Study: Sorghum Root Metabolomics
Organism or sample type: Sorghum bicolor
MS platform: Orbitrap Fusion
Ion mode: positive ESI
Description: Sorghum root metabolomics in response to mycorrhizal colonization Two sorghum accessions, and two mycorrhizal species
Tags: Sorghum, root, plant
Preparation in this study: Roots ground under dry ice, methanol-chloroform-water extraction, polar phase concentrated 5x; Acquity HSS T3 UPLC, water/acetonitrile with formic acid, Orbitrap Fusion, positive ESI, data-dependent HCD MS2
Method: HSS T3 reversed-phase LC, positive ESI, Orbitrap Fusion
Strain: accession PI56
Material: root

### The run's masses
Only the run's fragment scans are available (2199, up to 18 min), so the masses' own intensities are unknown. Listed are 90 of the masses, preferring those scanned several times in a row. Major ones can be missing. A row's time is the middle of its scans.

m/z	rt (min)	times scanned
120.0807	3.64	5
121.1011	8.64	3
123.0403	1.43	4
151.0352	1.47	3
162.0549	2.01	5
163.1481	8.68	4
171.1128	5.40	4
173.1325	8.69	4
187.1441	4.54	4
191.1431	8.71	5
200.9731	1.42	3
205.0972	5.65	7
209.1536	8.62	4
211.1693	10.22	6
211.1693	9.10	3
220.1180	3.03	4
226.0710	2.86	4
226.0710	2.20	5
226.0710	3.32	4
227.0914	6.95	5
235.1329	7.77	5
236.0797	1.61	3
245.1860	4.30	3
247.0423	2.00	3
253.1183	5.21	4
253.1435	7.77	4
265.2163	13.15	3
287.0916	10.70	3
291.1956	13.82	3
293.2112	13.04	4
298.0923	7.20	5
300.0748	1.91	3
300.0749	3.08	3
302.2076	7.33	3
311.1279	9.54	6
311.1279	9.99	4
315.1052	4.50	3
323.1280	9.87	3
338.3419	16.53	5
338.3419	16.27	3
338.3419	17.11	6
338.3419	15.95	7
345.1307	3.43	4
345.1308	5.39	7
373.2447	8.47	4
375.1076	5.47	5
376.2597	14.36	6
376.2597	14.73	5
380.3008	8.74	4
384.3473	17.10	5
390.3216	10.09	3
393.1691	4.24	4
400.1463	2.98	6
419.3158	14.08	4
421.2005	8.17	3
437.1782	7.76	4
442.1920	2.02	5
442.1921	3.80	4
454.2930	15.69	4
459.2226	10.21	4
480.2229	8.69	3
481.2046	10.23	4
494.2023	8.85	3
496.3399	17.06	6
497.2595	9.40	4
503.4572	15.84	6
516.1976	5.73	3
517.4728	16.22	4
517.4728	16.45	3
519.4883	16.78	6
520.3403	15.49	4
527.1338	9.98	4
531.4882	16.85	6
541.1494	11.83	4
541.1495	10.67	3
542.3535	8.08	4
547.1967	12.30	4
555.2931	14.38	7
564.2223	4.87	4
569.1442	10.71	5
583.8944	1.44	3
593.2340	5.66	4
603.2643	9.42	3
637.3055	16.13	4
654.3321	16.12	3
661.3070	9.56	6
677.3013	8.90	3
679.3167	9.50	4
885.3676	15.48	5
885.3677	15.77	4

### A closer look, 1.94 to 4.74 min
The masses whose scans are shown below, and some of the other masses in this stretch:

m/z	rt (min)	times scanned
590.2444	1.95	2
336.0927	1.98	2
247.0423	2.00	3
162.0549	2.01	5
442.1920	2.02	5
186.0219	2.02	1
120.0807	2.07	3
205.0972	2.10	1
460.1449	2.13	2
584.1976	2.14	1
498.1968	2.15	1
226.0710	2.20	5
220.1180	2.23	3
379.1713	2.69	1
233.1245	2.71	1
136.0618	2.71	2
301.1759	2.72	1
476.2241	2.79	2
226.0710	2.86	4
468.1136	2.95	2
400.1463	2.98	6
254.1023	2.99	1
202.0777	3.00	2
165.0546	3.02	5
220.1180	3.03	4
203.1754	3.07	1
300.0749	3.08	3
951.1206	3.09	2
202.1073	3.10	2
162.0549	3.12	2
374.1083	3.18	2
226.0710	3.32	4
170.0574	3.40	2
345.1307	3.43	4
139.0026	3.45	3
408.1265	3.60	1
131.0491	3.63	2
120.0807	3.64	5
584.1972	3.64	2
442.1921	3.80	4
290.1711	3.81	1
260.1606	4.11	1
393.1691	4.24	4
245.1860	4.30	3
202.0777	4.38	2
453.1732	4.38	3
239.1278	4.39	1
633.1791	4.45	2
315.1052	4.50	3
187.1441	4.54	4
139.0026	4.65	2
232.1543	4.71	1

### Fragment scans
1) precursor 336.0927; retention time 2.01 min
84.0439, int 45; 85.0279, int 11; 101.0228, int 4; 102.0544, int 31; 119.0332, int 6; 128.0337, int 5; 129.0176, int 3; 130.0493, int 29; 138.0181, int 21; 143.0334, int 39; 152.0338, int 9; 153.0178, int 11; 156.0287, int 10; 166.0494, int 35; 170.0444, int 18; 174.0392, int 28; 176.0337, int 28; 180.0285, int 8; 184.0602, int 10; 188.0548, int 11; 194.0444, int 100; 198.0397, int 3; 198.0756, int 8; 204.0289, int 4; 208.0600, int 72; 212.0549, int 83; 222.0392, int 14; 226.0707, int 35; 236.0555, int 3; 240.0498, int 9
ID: Composition C12H18NO10+; not identified further. Confidence 0.99. Class: Carboxylic acids and derivatives.
Assigned peaks: 84.0439: C4H6NO+ | 85.0279: C4H5O2+ | 101.0228: C4H5O3+ | 102.0544: C4H8NO2+ | 119.0332: C4H7O4+ | 128.0337: C5H6NO3+ | 130.0493: C5H8NO3+ | 138.0181: C6H4NO3+ | 143.0334: C6H7O4+ | 152.0338: C7H6NO3+ | 153.0178: C7H5O4+ | 156.0287: C6H6NO4+ | 166.0494: C8H8NO3+ | 170.0444: C7H8NO4+ | 174.0392: C6H8NO5+ | 176.0337: C9H6NO3+ | 180.0285: C8H6NO4+ | 184.0602: C8H10NO4+ | 188.0548: C7H10NO5+ | 194.0444: C9H8NO4+ | 198.0756: C9H12NO4+ | 208.0600: C10H10NO4+ | 212.0549: C9H10NO5+ | 222.0392: C10H8NO5+ | 226.0707: C10H12NO5+ | 240.0498: C10H10NO6+

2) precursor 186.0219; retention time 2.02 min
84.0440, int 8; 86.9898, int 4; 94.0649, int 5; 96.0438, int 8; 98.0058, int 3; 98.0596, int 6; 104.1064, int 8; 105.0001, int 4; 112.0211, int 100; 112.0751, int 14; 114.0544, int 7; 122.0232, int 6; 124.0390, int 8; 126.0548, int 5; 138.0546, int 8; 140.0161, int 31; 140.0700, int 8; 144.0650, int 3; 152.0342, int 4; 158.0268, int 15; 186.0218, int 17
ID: Composition C7H8NO3S+; not identified further. Confidence 1.00. Class: Carboxylic acids and derivatives.
Assigned peaks: 84.0440: C4H6NO+ | 94.0649: C6H8N+ loss of CO3S | 96.0438: C5H6NO+ loss of C2H2O2S | 98.0596: C5H8NO+ loss of C2O2S | 105.0001: C3H5O2S+ loss of C4H3NO | 112.0211: C5H6NS+ loss of C2H2O3 | 114.0544: C5H8NO2+ loss of C2OS | 122.0232: C6H4NO2+ loss of CH4OS | 124.0390: C6H6NO2+ loss of CH2OS | 126.0548: C6H8NO2+ loss of COS | 138.0546: C7H8NO2+ loss of OS | 140.0161: C6H6NOS+ loss of CH2O2 | 152.0342: C7H6NO3+ loss of H2S | 158.0268: C6H8NO2S+ loss of CO | 186.0218: C7H8NO3S+ (precursor)

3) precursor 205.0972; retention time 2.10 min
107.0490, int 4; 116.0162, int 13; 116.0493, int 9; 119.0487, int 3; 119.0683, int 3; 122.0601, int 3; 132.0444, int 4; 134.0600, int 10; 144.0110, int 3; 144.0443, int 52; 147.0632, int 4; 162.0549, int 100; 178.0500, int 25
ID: Composition C11H13N2O2+; not identified further. Confidence 0.99.
Assigned peaks: 116.0493: C8H6N+ loss of C3H7NO2 | 134.0600: C8H8NO+ loss of C3H5NO | 144.0443: C9H6NO+ loss of C2H7NO | 162.0549: C9H8NO2+ loss of C2H5N

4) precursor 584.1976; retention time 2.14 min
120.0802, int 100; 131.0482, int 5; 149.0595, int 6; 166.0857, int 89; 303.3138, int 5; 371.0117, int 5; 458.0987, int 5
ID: Level 4: C26H34NO14+.
Assigned peaks: 131.0482: C9H7O+ | 149.0595: C9H9O2+ | 166.0857: C9H12NO2+

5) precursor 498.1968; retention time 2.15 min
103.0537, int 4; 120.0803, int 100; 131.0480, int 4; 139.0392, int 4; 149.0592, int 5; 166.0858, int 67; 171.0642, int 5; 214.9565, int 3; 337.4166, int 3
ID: Composition C23H32NO11+; not identified further. Confidence 0.94.
Assigned peaks: 120.0803: C8H10N+ | 149.0592: C9H9O2+ | 166.0858: C9H12NO2+ | 171.0642: C8H11O4+

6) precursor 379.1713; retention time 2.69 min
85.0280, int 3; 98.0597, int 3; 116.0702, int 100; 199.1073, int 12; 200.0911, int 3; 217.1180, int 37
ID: Ion C15H27N2O9+, likely [M+H]+ of C15H26N2O9; structure open. Confidence 0.71.
Assigned peaks: 116.0702: C5H10NO2+ | 199.1073: C9H15N2O3+ | 217.1180: C9H17N2O4+

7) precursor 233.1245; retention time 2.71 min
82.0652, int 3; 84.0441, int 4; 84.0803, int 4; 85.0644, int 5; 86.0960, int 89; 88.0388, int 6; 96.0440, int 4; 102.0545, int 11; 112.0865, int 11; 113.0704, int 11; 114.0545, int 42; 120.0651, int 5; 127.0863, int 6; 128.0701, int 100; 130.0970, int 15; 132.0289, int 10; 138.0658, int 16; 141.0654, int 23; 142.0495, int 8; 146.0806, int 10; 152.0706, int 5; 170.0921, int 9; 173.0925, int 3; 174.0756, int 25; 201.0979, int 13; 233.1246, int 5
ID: Ion C8H17N4O4+, likely [M+H]+ of C8H16N4O4; structure open. Confidence 0.87. Class: Carboxylic acids and derivatives.
Assigned peaks: 85.0644: C5H9O+ | 86.0960: C5H12N+ | 88.0388: C3H6NO2+ | 96.0440: C5H6NO+ | 102.0545: C4H8NO2+ | 112.0865: C5H10N3+ | 113.0704: C5H9N2O+ | 114.0545: C5H8NO2+ | 120.0651: C4H10NO3+ | 127.0863: C6H11N2O+ | 128.0701: C6H10NO2+ | 130.0970: C5H12N3O+ | 132.0289: C4H6NO4+ | 138.0658: C6H8N3O+ | 141.0654: C6H9N2O2+ loss of C2H8N2O2 | 142.0495: C6H8NO3+ loss of C2H9N3O | 146.0806: C6H12NO3+ loss of C2H5N3O | 170.0921: C7H12N3O2+ loss of CH5NO2 | 174.0756: C7H12NO4+ loss of CH5N3 | 201.0979: C7H13N4O3+ loss of CH4O | 233.1246: C8H17N4O4+ (precursor)

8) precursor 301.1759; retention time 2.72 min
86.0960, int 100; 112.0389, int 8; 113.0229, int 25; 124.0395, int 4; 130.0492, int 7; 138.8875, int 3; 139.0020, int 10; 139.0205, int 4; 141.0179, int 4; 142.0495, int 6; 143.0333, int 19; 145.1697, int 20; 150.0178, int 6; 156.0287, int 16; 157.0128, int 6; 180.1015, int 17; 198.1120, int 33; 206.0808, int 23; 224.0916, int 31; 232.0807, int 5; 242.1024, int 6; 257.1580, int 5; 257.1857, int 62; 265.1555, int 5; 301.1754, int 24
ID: Tentative composition C14H25N2O5+. Confidence 0.61.
Assigned peaks: 86.0960: C5H12N+ | 112.0389: C5H6NO2+ | 113.0229: C5H5O3+ | 130.0492: C5H8NO3+ | 142.0495: C6H8NO3+ | 143.0333: C6H7O4+ | 145.1697: C8H21N2+ | 150.0178: C7H4NO3+ | 156.0287: C6H6NO4+ | 157.0128: C6H5O5+ | 180.1015: C10H14NO2+ | 198.1120: C10H16NO3+ | 206.0808: C11H12NO3+ | 224.0916: C11H14NO4+ | 242.1024: C11H16NO5+ loss of C3H9N | 257.1857: C13H25N2O3+ loss of CO2 | 301.1754: C14H25N2O5+ (precursor)

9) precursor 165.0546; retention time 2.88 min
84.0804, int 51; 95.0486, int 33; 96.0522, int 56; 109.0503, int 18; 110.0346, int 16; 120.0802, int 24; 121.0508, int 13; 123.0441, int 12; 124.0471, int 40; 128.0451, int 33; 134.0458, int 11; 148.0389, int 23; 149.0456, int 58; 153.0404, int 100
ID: Precursor loses C2H2O to 123.0441. Low-mass fragments fit 123.0441 C7H7O2+, 110.0346 C4H4N3O+, 95.0486 C6H7O+.

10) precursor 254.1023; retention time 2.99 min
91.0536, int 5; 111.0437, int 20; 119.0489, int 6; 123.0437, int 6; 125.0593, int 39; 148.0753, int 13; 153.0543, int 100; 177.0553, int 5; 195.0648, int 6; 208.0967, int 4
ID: Ion C12H16NO5+, likely [M+H]+ of C12H15NO5; structure open. Confidence 0.90.
Ranked candidates for C12H15NO5 [M+H]+: N-Acetylvanilalanine, COc1cc(CC(NC(C)=O)C(=O)O)ccc1O 0.35 | 2-acetamido-3-(3-hydroxy-4-methoxyphenyl)propanoic acid, COc1ccc(CC(NC(C)=O)C(=O)O)cc1O 0.03 | none of these 0.62
Assigned peaks: 91.0536: C7H7+ | 111.0437: C6H7O2+ | 119.0489: C8H7O+ | 123.0437: C7H7O2+ | 125.0593: C7H9O2+ | 148.0753: C9H10NO+ | 153.0543: C8H9O3+ | 195.0648: C10H11O4+ loss of C2H5NO

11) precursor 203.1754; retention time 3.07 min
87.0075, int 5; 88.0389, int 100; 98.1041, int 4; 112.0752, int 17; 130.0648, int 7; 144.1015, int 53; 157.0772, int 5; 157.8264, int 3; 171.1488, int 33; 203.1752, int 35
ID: Composition C10H23N2O2+; not identified further. Confidence 0.94. Class: Carboxylic acids and derivatives.
Assigned peaks: 88.0389: C3H6NO2+ | 144.1015: C7H14NO2+ loss of C3H9N | 171.1488: C9H19N2O+ loss of CH4O | 203.1752: C10H23N2O2+ (precursor)

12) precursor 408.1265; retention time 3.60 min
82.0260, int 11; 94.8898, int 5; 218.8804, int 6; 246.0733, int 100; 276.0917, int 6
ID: Tentative composition C17H23NNaO9+. Confidence 0.54.
Assigned peaks: 82.0260: C2H5NNaO+ | 246.0733: C11H13NNaO4+

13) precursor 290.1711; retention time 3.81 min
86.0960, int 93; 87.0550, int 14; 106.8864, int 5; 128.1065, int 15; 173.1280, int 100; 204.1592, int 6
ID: Ion C12H24N3O5+, likely [M+H]+ of C12H23N3O5; structure open. Confidence 0.93. Class: Carboxylic acids and derivatives.
Ranked candidates for C12H23N3O5 [M+H]+: Leu-Ser-Ala, CC(C)CC(N)C(=O)NC(CO)C(=O)NC(C)C(=O)O 0.08 | Ser-Leu-Ala, CC(C)CC(NC(=O)C(N)CO)C(=O)NC(C)C(=O)O 0.07 | Gly-Leu-Thr, CC(C)CC(NC(=O)CN)C(=O)NC(C(=O)O)C(C)O 0.06 | none of these 0.79
Assigned peaks: 86.0960: C5H12N+ | 87.0550: C3H7N2O+ | 128.1065: C7H14NO+ | 173.1280: C8H17N2O2+ | 204.1592: C10H22NO3+ loss of C2H2N2O2

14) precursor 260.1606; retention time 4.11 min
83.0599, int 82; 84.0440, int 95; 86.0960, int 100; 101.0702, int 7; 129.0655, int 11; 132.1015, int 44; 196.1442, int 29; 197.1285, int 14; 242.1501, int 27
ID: Ion C11H22N3O4+, likely [M+H]+ of C11H21N3O4; structure open. Confidence 0.96. Class: Carboxylic acids and derivatives.
Ranked candidates for C11H21N3O4 [M+H]+: Gln-Ile, CCC(C)C(NC(=O)C(N)CCC(N)=O)C(=O)O 0.13 | Gln-Leu, CC(C)CC(NC(=O)C(N)CCC(N)=O)C(=O)O 0.04 | none of these 0.83
Assigned peaks: 83.0599: C4H7N2+ | 84.0440: C4H6NO+ | 86.0960: C5H12N+ | 101.0702: C4H9N2O+ | 129.0655: C5H9N2O2+ | 132.1015: C6H14NO2+ | 196.1442: C10H18N3O+ loss of CH2O2 + H2O | 197.1285: C10H17N2O2+ loss of CH5NO2 | 242.1501: C11H20N3O3+ loss of H2O

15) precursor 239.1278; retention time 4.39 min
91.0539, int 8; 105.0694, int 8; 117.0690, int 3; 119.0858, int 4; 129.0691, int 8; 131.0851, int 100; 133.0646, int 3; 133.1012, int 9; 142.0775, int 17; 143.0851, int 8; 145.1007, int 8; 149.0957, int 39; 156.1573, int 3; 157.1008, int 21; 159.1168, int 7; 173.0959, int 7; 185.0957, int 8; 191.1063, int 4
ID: Composition C13H19O4+; not identified further. Confidence 0.99.
Assigned peaks: 91.0539: C7H7+ | 105.0694: C8H9+ | 129.0691: C10H9+ | 131.0851: C10H11+ | 133.1012: C10H13+ | 142.0775: C11H10+• | 143.0851: C11H11+ | 145.1007: C11H13+ loss of C2H6O4 | 149.0957: C10H13O+ loss of C3H6O3 | 157.1008: C12H13+ | 159.1168: C12H15+ loss of CH4O4 | 173.0959: C12H13O+ | 185.0957: C13H13O+ loss of 3 H2O

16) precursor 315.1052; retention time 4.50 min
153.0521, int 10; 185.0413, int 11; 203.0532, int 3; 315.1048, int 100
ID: Ion C12H20NaO8+, likely [M+Na]+ of C12H20O8; structure open. Confidence 0.99.
Assigned peaks: 153.0521: C6H10NaO3+ | 185.0413: C6H10NaO5+ | 315.1048: C12H20NaO8+ (precursor)

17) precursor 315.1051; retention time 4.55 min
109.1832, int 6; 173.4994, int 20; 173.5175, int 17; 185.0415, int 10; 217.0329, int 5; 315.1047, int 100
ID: Composition C12H20NaO8+; not identified further. This scan alone may not settle the call.

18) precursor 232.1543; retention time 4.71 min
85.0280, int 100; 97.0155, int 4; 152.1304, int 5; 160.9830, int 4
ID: Composition C11H22NO4+; not identified further. Confidence 0.99.
Assigned peaks: 85.0280: C4H5O2+

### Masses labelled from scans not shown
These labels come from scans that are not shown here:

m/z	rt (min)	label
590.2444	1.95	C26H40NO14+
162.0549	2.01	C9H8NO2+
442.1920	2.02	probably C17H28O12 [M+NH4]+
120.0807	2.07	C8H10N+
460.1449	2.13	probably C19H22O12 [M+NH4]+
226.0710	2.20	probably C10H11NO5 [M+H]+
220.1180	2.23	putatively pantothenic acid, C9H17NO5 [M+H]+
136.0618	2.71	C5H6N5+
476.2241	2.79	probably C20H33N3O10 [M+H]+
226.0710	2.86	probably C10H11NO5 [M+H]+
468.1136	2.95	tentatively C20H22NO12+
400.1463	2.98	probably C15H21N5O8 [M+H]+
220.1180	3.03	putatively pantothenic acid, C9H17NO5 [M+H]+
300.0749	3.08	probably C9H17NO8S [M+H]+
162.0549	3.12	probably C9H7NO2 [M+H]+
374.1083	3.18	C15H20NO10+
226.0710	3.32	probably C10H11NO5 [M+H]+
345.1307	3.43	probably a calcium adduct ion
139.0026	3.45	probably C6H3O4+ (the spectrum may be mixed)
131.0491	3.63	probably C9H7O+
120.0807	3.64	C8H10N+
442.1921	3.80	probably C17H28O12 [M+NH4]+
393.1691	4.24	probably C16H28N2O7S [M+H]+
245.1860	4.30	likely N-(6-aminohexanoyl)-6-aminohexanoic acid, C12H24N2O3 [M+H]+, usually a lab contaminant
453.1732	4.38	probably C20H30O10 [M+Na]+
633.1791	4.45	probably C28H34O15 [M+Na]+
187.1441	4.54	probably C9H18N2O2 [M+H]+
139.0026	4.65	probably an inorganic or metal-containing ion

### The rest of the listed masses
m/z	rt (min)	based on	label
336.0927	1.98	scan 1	C12H18NO10+
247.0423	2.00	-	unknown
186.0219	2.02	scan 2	C7H8NO3S+
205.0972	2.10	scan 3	C11H13N2O2+
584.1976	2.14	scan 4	C26H34NO14+
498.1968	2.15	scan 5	C23H32NO11+
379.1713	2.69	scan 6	probably C15H26N2O9 [M+H]+
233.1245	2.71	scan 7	probably C8H16N4O4 [M+H]+
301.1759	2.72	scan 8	tentatively C14H25N2O5+
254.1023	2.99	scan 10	probably C12H15NO5 [M+H]+
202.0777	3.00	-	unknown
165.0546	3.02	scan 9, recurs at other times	unknown (perhaps background, or a peak's tail)
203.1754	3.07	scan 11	C10H23N2O2+
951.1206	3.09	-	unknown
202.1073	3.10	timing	probably [M+H-H2O]+ of the molecule that gives 220.1180 (putatively pantothenic acid)
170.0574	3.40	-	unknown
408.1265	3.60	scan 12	tentatively C17H23NNaO9+
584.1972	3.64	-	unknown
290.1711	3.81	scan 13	probably C12H23N3O5 [M+H]+
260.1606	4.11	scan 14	probably C11H21N3O4 [M+H]+
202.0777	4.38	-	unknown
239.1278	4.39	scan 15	C13H19O4+
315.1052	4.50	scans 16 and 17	probably C12H20O8 [M+Na]+
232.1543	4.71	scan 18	C11H22NO4+

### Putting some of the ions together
- At 3.03 min, 2 masses probably come from one molecule, putatively pantothenic acid (C9H17NO5): 220.1180 [M+H]+ and 202.1073 [M+H-H2O]+.